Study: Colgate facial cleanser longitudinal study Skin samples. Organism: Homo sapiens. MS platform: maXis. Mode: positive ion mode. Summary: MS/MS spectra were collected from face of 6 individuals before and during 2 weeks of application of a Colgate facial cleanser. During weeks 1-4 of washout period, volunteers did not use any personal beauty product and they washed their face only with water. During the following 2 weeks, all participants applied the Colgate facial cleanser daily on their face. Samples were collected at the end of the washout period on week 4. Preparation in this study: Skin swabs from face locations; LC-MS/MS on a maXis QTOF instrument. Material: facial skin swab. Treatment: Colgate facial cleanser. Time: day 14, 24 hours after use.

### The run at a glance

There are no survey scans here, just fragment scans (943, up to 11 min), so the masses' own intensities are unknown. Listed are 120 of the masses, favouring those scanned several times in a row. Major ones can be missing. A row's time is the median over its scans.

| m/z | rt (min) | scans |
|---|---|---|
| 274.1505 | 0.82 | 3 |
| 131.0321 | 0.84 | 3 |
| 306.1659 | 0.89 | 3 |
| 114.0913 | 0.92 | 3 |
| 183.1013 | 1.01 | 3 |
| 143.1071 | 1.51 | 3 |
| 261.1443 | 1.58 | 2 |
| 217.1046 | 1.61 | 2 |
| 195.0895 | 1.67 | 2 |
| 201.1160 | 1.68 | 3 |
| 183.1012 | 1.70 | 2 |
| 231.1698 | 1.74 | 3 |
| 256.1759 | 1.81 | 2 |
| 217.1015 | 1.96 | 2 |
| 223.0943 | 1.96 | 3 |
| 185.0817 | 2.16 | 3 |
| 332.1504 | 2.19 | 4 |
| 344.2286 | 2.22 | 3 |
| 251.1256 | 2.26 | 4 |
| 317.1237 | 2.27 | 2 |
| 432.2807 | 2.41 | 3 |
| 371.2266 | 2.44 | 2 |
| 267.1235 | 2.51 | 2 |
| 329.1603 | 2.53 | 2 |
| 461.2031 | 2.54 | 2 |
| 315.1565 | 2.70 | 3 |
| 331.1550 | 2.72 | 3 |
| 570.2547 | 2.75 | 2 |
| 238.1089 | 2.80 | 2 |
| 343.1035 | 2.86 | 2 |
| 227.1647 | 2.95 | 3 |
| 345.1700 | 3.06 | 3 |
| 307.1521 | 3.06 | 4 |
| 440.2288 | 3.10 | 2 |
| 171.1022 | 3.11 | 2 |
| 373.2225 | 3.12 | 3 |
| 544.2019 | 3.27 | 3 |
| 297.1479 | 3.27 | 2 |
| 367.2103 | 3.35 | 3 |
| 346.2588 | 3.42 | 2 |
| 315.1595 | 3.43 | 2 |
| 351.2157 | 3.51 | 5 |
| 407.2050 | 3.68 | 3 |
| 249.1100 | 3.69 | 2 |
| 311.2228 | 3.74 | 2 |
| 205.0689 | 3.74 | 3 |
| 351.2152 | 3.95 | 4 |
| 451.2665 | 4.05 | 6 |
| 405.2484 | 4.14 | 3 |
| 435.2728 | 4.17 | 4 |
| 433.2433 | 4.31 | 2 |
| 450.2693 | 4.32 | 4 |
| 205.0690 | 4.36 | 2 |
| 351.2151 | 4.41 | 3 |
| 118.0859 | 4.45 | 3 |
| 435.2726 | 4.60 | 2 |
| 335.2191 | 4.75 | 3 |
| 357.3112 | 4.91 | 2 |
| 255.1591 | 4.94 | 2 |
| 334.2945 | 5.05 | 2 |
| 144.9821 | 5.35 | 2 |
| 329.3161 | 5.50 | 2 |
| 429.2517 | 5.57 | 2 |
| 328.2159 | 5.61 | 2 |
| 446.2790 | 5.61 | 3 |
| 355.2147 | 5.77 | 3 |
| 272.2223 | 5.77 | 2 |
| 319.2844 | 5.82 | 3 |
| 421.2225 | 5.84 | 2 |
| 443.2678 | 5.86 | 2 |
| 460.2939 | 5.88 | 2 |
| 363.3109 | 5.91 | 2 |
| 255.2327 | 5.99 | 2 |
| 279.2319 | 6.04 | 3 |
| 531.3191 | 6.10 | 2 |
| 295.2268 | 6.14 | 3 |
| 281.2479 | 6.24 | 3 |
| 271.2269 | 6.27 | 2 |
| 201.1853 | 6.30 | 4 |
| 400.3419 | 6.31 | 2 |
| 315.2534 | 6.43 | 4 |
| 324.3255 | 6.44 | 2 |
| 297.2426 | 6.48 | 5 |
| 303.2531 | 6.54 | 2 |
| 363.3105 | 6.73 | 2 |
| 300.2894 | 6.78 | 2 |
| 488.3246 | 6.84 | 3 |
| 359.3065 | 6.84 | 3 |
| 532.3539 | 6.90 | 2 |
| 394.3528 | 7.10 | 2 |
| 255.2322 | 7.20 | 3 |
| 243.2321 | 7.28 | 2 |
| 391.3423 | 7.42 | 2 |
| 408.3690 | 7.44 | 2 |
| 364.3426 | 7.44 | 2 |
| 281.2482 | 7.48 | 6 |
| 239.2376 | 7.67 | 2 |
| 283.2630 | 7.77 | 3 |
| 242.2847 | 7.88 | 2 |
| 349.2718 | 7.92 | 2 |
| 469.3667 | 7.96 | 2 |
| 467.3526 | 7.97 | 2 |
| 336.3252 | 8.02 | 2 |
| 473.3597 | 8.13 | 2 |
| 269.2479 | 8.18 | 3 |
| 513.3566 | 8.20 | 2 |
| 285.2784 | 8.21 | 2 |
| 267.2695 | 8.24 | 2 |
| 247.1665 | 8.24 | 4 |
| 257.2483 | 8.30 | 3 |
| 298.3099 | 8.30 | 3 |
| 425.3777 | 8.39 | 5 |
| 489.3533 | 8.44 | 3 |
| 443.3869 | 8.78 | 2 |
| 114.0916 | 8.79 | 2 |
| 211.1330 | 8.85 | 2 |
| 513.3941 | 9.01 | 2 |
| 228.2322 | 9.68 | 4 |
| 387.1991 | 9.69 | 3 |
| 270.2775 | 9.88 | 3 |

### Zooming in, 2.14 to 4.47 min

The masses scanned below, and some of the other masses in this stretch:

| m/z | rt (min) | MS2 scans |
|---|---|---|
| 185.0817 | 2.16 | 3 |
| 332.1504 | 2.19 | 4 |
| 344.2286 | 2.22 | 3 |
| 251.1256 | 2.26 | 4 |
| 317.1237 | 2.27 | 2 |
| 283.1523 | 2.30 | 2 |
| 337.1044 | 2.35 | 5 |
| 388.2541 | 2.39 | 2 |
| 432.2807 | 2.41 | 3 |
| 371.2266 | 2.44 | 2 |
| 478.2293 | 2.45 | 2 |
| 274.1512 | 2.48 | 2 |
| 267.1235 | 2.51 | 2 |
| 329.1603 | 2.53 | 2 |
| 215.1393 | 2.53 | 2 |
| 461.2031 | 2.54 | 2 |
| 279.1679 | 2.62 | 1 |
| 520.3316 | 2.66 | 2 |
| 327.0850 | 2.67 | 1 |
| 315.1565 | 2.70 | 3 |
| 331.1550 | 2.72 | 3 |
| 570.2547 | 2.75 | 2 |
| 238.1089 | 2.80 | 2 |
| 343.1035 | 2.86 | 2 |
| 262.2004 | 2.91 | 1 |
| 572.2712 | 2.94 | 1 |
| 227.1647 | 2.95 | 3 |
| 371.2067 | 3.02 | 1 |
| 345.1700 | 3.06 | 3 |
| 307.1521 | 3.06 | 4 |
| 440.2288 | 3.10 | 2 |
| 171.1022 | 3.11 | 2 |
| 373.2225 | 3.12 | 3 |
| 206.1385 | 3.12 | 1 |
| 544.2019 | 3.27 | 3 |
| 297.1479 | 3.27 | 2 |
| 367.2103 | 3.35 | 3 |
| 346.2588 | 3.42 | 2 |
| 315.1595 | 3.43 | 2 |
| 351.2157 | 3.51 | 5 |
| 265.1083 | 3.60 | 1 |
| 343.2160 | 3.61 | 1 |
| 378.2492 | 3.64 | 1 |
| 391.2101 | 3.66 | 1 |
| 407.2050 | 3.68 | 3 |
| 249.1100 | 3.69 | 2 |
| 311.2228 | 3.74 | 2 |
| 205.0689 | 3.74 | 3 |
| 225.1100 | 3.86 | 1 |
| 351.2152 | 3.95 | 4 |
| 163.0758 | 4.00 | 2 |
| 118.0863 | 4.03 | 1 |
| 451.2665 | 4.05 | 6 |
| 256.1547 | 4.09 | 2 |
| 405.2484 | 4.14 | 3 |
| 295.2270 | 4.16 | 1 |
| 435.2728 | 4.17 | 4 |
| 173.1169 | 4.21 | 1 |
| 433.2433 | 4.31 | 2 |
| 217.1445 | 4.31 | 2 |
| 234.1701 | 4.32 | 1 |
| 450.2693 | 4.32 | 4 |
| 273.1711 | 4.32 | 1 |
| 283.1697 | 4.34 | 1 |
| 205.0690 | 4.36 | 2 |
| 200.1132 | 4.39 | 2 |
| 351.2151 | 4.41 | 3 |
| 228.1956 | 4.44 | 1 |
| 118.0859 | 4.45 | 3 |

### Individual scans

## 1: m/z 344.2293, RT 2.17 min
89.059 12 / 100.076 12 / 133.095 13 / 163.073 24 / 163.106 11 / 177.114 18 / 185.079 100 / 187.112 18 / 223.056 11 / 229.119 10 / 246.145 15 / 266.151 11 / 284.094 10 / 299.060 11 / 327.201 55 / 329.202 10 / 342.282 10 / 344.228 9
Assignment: Tentative composition C14H34NO8+. This scan alone may not settle the call.

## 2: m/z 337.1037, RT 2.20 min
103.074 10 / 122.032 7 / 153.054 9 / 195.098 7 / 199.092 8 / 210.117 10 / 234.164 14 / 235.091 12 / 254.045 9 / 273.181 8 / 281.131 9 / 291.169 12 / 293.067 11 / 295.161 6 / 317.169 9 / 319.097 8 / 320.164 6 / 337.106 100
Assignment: Tentative composition C18H18NaO5+. This ion alone may not settle the call.

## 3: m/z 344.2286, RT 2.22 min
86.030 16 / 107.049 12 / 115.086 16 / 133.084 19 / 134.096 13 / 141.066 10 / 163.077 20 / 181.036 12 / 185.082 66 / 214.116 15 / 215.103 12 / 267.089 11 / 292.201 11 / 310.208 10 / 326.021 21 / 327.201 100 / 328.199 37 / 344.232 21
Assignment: Tentative composition C14H34NO8+. This scan alone may not settle the call.

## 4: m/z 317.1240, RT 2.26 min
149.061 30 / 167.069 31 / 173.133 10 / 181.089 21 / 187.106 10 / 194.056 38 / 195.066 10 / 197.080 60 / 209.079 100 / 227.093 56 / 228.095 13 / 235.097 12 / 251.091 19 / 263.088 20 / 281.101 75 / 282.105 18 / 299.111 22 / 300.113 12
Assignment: Composition C14H21O8+; not identified further. May be an in-source fragment.

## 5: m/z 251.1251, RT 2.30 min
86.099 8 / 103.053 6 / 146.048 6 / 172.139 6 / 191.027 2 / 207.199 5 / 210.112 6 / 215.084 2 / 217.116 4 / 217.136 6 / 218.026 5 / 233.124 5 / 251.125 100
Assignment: Tentative composition C12H20NaO4+. This scan alone may not settle the call.

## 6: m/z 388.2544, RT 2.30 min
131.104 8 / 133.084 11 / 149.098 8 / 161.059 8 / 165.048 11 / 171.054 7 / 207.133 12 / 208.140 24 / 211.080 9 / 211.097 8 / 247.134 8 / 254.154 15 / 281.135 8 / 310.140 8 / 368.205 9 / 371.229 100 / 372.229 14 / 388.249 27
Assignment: [M+NH4]+ of C16H34O9, probably Octaethylene glycol, OCCOCCOCCOCCOCCOCCOCCOCCO. This scan alone may not settle the call. Confidence 0.81.
Structure candidates for C16H34O9 [M+NH4]+, most likely first: Octaethylene glycol, OCCOCCOCCOCCOCCOCCOCCOCCO (0.81) | not listed (0.19)

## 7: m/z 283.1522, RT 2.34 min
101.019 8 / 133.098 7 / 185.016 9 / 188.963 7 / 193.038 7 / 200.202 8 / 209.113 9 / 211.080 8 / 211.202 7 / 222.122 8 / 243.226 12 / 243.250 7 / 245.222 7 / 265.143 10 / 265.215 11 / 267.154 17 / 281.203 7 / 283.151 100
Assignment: Tentative composition C15H23O5+. This scan alone may not settle the call.

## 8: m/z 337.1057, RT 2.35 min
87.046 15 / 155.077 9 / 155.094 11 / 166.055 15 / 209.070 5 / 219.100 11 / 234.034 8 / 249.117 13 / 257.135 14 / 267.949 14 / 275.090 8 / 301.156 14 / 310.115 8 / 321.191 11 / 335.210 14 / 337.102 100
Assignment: Tentative composition C18H18NaO5+. This ion alone may not settle the call.

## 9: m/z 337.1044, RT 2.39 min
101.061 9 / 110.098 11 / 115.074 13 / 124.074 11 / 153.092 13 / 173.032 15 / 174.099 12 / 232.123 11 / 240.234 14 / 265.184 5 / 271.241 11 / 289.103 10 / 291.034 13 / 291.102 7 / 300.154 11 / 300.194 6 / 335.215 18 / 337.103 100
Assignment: Composition C18H18NaO5+; not identified further. This ion alone may not settle the call.

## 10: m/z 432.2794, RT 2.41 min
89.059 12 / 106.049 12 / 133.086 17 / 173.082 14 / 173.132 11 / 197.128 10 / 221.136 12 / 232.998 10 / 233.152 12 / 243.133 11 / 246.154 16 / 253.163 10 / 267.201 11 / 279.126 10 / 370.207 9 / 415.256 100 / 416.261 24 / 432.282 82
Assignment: [M+NH4]+ of C18H38O10, probably Nonaethylene glycol, OCCOCCOCCOCCOCCOCCOCCOCCOCCO. This scan alone may not settle the call. Confidence 0.80.
Structure candidates for C18H38O10 [M+NH4]+, most likely first: Nonaethylene glycol, OCCOCCOCCOCCOCCOCCOCCOCCOCCO (0.80) | not listed (0.20)

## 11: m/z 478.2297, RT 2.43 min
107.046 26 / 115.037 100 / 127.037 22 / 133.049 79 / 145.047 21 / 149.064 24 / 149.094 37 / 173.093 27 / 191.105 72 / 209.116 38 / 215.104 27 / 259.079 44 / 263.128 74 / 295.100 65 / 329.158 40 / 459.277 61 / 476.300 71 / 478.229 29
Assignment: Composition C21H36NO11+; not identified further. Much of the strong signal is not assigned to this ion.

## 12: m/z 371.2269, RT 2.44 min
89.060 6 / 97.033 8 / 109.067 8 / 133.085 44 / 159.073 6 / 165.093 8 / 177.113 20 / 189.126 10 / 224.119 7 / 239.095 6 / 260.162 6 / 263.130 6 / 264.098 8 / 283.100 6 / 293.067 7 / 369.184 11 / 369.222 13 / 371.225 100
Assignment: Elutes with scan 6, and the two masses fit one molecule, C16H34O9, as [M+NH4]+ there and [M+H]+ here. That would make the ion C16H35O9+.

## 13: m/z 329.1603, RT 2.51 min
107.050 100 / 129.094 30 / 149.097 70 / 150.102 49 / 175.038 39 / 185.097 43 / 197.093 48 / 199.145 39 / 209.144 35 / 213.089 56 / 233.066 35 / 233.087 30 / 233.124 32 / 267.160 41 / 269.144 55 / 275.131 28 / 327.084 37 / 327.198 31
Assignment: Tentative composition C16H25O7+. This scan alone may not settle the call. Much of the strong signal is not assigned to this ion.

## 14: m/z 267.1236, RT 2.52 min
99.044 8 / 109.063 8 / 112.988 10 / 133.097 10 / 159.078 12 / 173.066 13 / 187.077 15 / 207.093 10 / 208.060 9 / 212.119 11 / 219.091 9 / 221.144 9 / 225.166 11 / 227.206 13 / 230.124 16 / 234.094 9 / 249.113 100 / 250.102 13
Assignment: Assigned product ions: 249.113 C15H13N4+, 212.119 C13H14N3+. Tentative composition C15H15N4O+. Confidence 0.58.
Structure candidates for C15H14N4O [M+H]+, most likely first: fepitrizol, Cn1nc(-c2cccnc2)nc1-c1ccccc1CO (0.29) | Nc1ccc2ncnc(Nc3cccc(CO)c3)c2c1 (in silico) (0.03) | not listed (0.68)

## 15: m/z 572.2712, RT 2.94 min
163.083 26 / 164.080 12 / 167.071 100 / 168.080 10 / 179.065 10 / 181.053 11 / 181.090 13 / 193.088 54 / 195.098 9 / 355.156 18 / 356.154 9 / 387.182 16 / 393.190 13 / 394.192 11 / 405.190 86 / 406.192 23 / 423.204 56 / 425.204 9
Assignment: Assigned ions: 405.190 C22H29O7+, 393.190 C21H29O7+, 356.154 C13H26NO10+, 168.080 C12H10N+, 167.071 C9H11O3+. Tentative composition C27H42NO12+. Confidence 0.60.

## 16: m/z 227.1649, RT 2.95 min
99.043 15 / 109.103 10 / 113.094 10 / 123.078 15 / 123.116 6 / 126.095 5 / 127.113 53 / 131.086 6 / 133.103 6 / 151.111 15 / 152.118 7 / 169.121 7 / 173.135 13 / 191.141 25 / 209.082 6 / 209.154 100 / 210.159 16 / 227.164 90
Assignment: Fragments: 209.154 C13H21O2+, 191.141 C13H19O+, 169.121 C10H17O2+, 151.111 C10H15O+, 127.113 C8H15O+, 99.043 C5H7O2+. Likely formula C13H22O3 ([M+H]+, ion C13H23O3+). Confidence 0.95.
Structure candidates for C13H22O3 [M+H]+, most likely first: 6,6-dimethyl-2,5,10-undecanetrione, CC(=O)CCCC(C)(C)C(=O)CCC(C)=O (0.12) | not listed (0.88)

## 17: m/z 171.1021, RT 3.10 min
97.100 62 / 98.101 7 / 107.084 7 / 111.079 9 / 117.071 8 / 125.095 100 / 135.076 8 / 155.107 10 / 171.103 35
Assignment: Fragment formulas: 125.095 C8H13O+, 107.084 C8H11+, 97.100 C7H13+. Composition C9H15O3+; not identified further. Confidence 0.98.

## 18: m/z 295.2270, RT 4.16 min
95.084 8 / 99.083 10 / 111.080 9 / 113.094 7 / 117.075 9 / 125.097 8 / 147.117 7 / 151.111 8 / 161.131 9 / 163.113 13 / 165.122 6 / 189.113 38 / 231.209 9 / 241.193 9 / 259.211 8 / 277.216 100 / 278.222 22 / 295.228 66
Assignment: Composition C18H31O3+; not identified further. Confidence 1.00.

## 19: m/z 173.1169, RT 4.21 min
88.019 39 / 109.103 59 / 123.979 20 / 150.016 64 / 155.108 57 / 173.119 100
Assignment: Composition C9H17O3+; not identified further. This scan alone may not settle the call.

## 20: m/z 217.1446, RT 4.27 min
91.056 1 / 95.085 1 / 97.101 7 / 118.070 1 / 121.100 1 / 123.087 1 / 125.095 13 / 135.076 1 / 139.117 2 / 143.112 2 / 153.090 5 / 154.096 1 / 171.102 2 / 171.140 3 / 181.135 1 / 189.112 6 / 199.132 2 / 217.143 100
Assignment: Fragment formulas: 199.132 C11H19O3+, 189.112 C9H17O4+, 171.102 C9H15O3+, 153.090 C9H13O2+, 125.095 C8H13O+, 97.101 C7H13+. [M+H]+ of C11H20O4; best candidate, uncertain: azelaic acid monoethyl ester, CCOC(=O)CCCCCCCC(=O)O. Confidence 0.68.
Structure candidates for C11H20O4 [M+H]+, most likely first: azelaic acid monoethyl ester, CCOC(=O)CCCCCCCC(=O)O (0.68) | not listed (0.32)

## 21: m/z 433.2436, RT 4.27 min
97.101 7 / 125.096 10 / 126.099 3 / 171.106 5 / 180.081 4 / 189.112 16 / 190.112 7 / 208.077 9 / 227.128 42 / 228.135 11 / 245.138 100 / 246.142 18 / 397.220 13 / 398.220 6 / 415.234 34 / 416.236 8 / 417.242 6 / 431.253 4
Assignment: Fragment formulas: 415.234 C21H35O8+, 397.220 C21H33O7+, 245.138 C12H21O5+, 227.128 C12H19O4+, 189.112 C9H17O4+, 125.096 C8H13O+. Tentative composition C21H37O9+.

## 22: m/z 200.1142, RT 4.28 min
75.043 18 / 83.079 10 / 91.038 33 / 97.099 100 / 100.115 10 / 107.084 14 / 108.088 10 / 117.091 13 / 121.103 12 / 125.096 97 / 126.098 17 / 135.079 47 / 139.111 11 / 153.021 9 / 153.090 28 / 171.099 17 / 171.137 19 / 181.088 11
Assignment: Composition C6H18NO6+; not identified further. This scan alone may not settle the call. Much of the strong signal is not assigned to this ion.

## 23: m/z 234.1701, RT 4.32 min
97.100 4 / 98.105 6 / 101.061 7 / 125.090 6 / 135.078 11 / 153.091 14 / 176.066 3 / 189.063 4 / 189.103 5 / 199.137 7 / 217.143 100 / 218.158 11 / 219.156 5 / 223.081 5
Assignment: Appears at about the same time as scan 20, and the two masses fit one molecule, C11H20O4, as [M+H]+ there and [M+NH4]+ here. So this ion is probably C11H24NO4+.

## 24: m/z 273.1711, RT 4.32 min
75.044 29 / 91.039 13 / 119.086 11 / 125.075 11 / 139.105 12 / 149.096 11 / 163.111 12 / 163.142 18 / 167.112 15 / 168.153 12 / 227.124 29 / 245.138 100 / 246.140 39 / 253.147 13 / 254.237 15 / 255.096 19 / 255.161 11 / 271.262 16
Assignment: Losses from the precursor: H2O to 255.161. Fragments with one fitting formula: 91.039 C3H7O3+, 75.044 C3H7O2+.

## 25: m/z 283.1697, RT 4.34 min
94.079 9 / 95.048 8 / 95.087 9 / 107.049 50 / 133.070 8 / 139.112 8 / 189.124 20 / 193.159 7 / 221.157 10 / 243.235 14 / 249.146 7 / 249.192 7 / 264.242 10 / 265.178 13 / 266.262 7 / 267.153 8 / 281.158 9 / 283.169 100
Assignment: Composition C19H23O2+; not identified further. This scan alone may not settle the call.

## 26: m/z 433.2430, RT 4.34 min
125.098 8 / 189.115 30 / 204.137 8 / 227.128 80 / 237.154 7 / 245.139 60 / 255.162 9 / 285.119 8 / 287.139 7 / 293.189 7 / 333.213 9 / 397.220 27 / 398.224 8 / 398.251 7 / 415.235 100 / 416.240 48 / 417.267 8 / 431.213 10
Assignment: Assigned product ions: 415.235 C21H35O8+, 227.128 C12H19O4+. Tentative composition C21H37O9+.

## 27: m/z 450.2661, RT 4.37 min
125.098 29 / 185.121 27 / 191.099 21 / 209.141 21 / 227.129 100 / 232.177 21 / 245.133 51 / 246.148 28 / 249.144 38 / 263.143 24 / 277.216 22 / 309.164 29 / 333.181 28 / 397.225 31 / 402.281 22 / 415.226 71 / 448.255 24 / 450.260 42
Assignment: Tentative composition C21H40NO9+. This scan alone may not settle the call.

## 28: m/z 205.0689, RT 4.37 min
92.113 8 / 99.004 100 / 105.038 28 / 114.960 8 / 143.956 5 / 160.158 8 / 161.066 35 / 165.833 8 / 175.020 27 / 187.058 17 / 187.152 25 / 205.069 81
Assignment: Tentative composition C6H14NaO6+. This ion alone may not settle the call. Confidence 0.57.

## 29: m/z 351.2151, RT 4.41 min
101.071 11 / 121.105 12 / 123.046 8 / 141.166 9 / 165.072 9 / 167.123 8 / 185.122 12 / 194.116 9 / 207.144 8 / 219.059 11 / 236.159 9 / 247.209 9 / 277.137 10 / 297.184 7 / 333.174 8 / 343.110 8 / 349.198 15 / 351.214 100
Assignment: Tentative composition C20H31O5+.

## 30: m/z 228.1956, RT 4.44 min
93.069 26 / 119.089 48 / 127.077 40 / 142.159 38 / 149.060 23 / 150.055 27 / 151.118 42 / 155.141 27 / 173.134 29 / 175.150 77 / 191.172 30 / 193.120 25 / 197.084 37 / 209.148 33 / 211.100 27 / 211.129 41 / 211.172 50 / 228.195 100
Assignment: Assigned ions: 142.159 C9H20N+, 93.069 C7H9+. Tentative composition C13H26NO2+.

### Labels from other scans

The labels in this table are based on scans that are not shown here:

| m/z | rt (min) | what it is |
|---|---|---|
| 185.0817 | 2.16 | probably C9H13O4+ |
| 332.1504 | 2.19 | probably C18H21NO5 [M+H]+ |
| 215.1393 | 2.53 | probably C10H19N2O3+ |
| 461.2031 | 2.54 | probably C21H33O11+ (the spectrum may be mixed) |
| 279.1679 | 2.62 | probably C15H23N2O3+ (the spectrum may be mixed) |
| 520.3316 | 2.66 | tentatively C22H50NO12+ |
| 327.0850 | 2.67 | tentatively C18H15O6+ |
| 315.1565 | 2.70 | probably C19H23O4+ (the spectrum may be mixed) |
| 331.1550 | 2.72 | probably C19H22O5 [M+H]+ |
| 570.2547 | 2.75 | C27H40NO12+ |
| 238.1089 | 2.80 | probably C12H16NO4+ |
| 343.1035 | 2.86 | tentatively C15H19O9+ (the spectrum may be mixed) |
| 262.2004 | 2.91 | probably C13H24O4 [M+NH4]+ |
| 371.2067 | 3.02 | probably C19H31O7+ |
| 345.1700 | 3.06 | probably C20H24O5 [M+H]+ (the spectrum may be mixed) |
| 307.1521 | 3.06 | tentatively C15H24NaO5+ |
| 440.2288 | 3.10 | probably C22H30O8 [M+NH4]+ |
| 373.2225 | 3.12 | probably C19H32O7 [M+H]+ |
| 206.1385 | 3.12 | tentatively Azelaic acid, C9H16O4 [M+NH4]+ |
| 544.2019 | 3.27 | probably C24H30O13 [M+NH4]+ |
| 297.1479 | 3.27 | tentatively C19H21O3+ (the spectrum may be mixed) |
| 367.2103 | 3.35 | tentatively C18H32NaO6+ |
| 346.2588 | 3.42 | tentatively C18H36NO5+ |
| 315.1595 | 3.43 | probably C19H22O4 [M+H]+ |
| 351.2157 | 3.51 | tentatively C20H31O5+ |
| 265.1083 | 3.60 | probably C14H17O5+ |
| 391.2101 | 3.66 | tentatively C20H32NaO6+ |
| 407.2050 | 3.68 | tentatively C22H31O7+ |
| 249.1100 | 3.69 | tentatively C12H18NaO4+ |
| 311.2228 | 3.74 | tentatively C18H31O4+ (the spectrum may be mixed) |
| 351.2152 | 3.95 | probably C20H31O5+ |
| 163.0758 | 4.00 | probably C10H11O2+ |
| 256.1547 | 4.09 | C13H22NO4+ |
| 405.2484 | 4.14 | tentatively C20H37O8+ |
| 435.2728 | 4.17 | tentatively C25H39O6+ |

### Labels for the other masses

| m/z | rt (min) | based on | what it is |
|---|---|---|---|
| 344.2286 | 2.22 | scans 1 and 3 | tentatively C14H34NO8+ |
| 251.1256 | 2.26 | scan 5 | tentatively C12H20NaO4+ |
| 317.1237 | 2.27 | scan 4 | probably C14H21O8+ |
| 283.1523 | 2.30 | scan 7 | tentatively C15H23O5+ |
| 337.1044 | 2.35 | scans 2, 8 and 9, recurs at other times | tentatively C18H18NaO5+ (perhaps background, or a peak's tail) |
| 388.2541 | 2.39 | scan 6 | likely Octaethylene glycol, C16H34O9 [M+NH4]+, usually a lab contaminant |
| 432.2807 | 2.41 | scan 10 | likely Nonaethylene glycol, C18H38O10 [M+NH4]+, usually a lab contaminant |
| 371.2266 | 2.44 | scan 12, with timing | probably [M+H]+ of the molecule that gives 388.2541 (likely Octaethylene glycol), usually a lab contaminant |
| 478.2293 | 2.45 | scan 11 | probably C21H36NO11+ (the spectrum may be mixed) |
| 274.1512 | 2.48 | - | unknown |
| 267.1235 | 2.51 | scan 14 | tentatively C15H15N4O+ |
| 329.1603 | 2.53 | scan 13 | tentatively C16H25O7+ (the spectrum may be mixed) |
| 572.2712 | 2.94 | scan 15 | tentatively C27H42NO12+ |
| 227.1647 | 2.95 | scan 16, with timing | probably [M+H-H2O]+ of the molecule that gives 262.2004 (C13H24O4) |
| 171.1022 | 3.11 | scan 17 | C9H15O3+ |
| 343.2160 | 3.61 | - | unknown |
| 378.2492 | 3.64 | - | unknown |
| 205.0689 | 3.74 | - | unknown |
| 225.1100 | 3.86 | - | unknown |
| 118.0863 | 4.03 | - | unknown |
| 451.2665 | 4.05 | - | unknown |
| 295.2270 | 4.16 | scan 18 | C18H31O3+ |
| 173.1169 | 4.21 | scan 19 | probably C9H17O3+ |
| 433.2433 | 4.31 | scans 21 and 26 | tentatively C21H37O9+ |
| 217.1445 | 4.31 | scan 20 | tentatively azelaic acid monoethyl ester, C11H20O4 [M+H]+ |
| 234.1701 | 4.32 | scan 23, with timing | probably [M+NH4]+ of the molecule that gives 217.1445 (tentatively azelaic acid monoethyl ester) |
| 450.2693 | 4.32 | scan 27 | tentatively C21H40NO9+ |
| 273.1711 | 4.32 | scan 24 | unknown |
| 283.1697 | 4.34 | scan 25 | probably C19H23O2+ |
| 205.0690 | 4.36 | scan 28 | tentatively C6H14NaO6+ |
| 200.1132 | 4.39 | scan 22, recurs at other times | probably C6H18NO6+ (the spectrum may be mixed) (perhaps background, or a peak's tail) |
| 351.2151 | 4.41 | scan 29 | tentatively C20H31O5+ |
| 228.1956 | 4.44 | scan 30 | tentatively C13H26NO2+ |
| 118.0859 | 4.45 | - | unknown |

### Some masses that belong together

- At 2.39 min, 2 masses probably come from one molecule, likely Octaethylene glycol (C16H34O9), usually a lab contaminant: 388.2541 [M+NH4]+ and 371.2266 [M+H]+.
- At 2.91 min, 2 masses probably come from one molecule, C13H24O4: 262.2004 [M+NH4]+ and 227.1647 [M+H-H2O]+.
- At 4.31 min, 2 masses probably come from one molecule, tentatively azelaic acid monoethyl ester (C11H20O4): 217.1445 [M+H]+ and 234.1701 [M+NH4]+.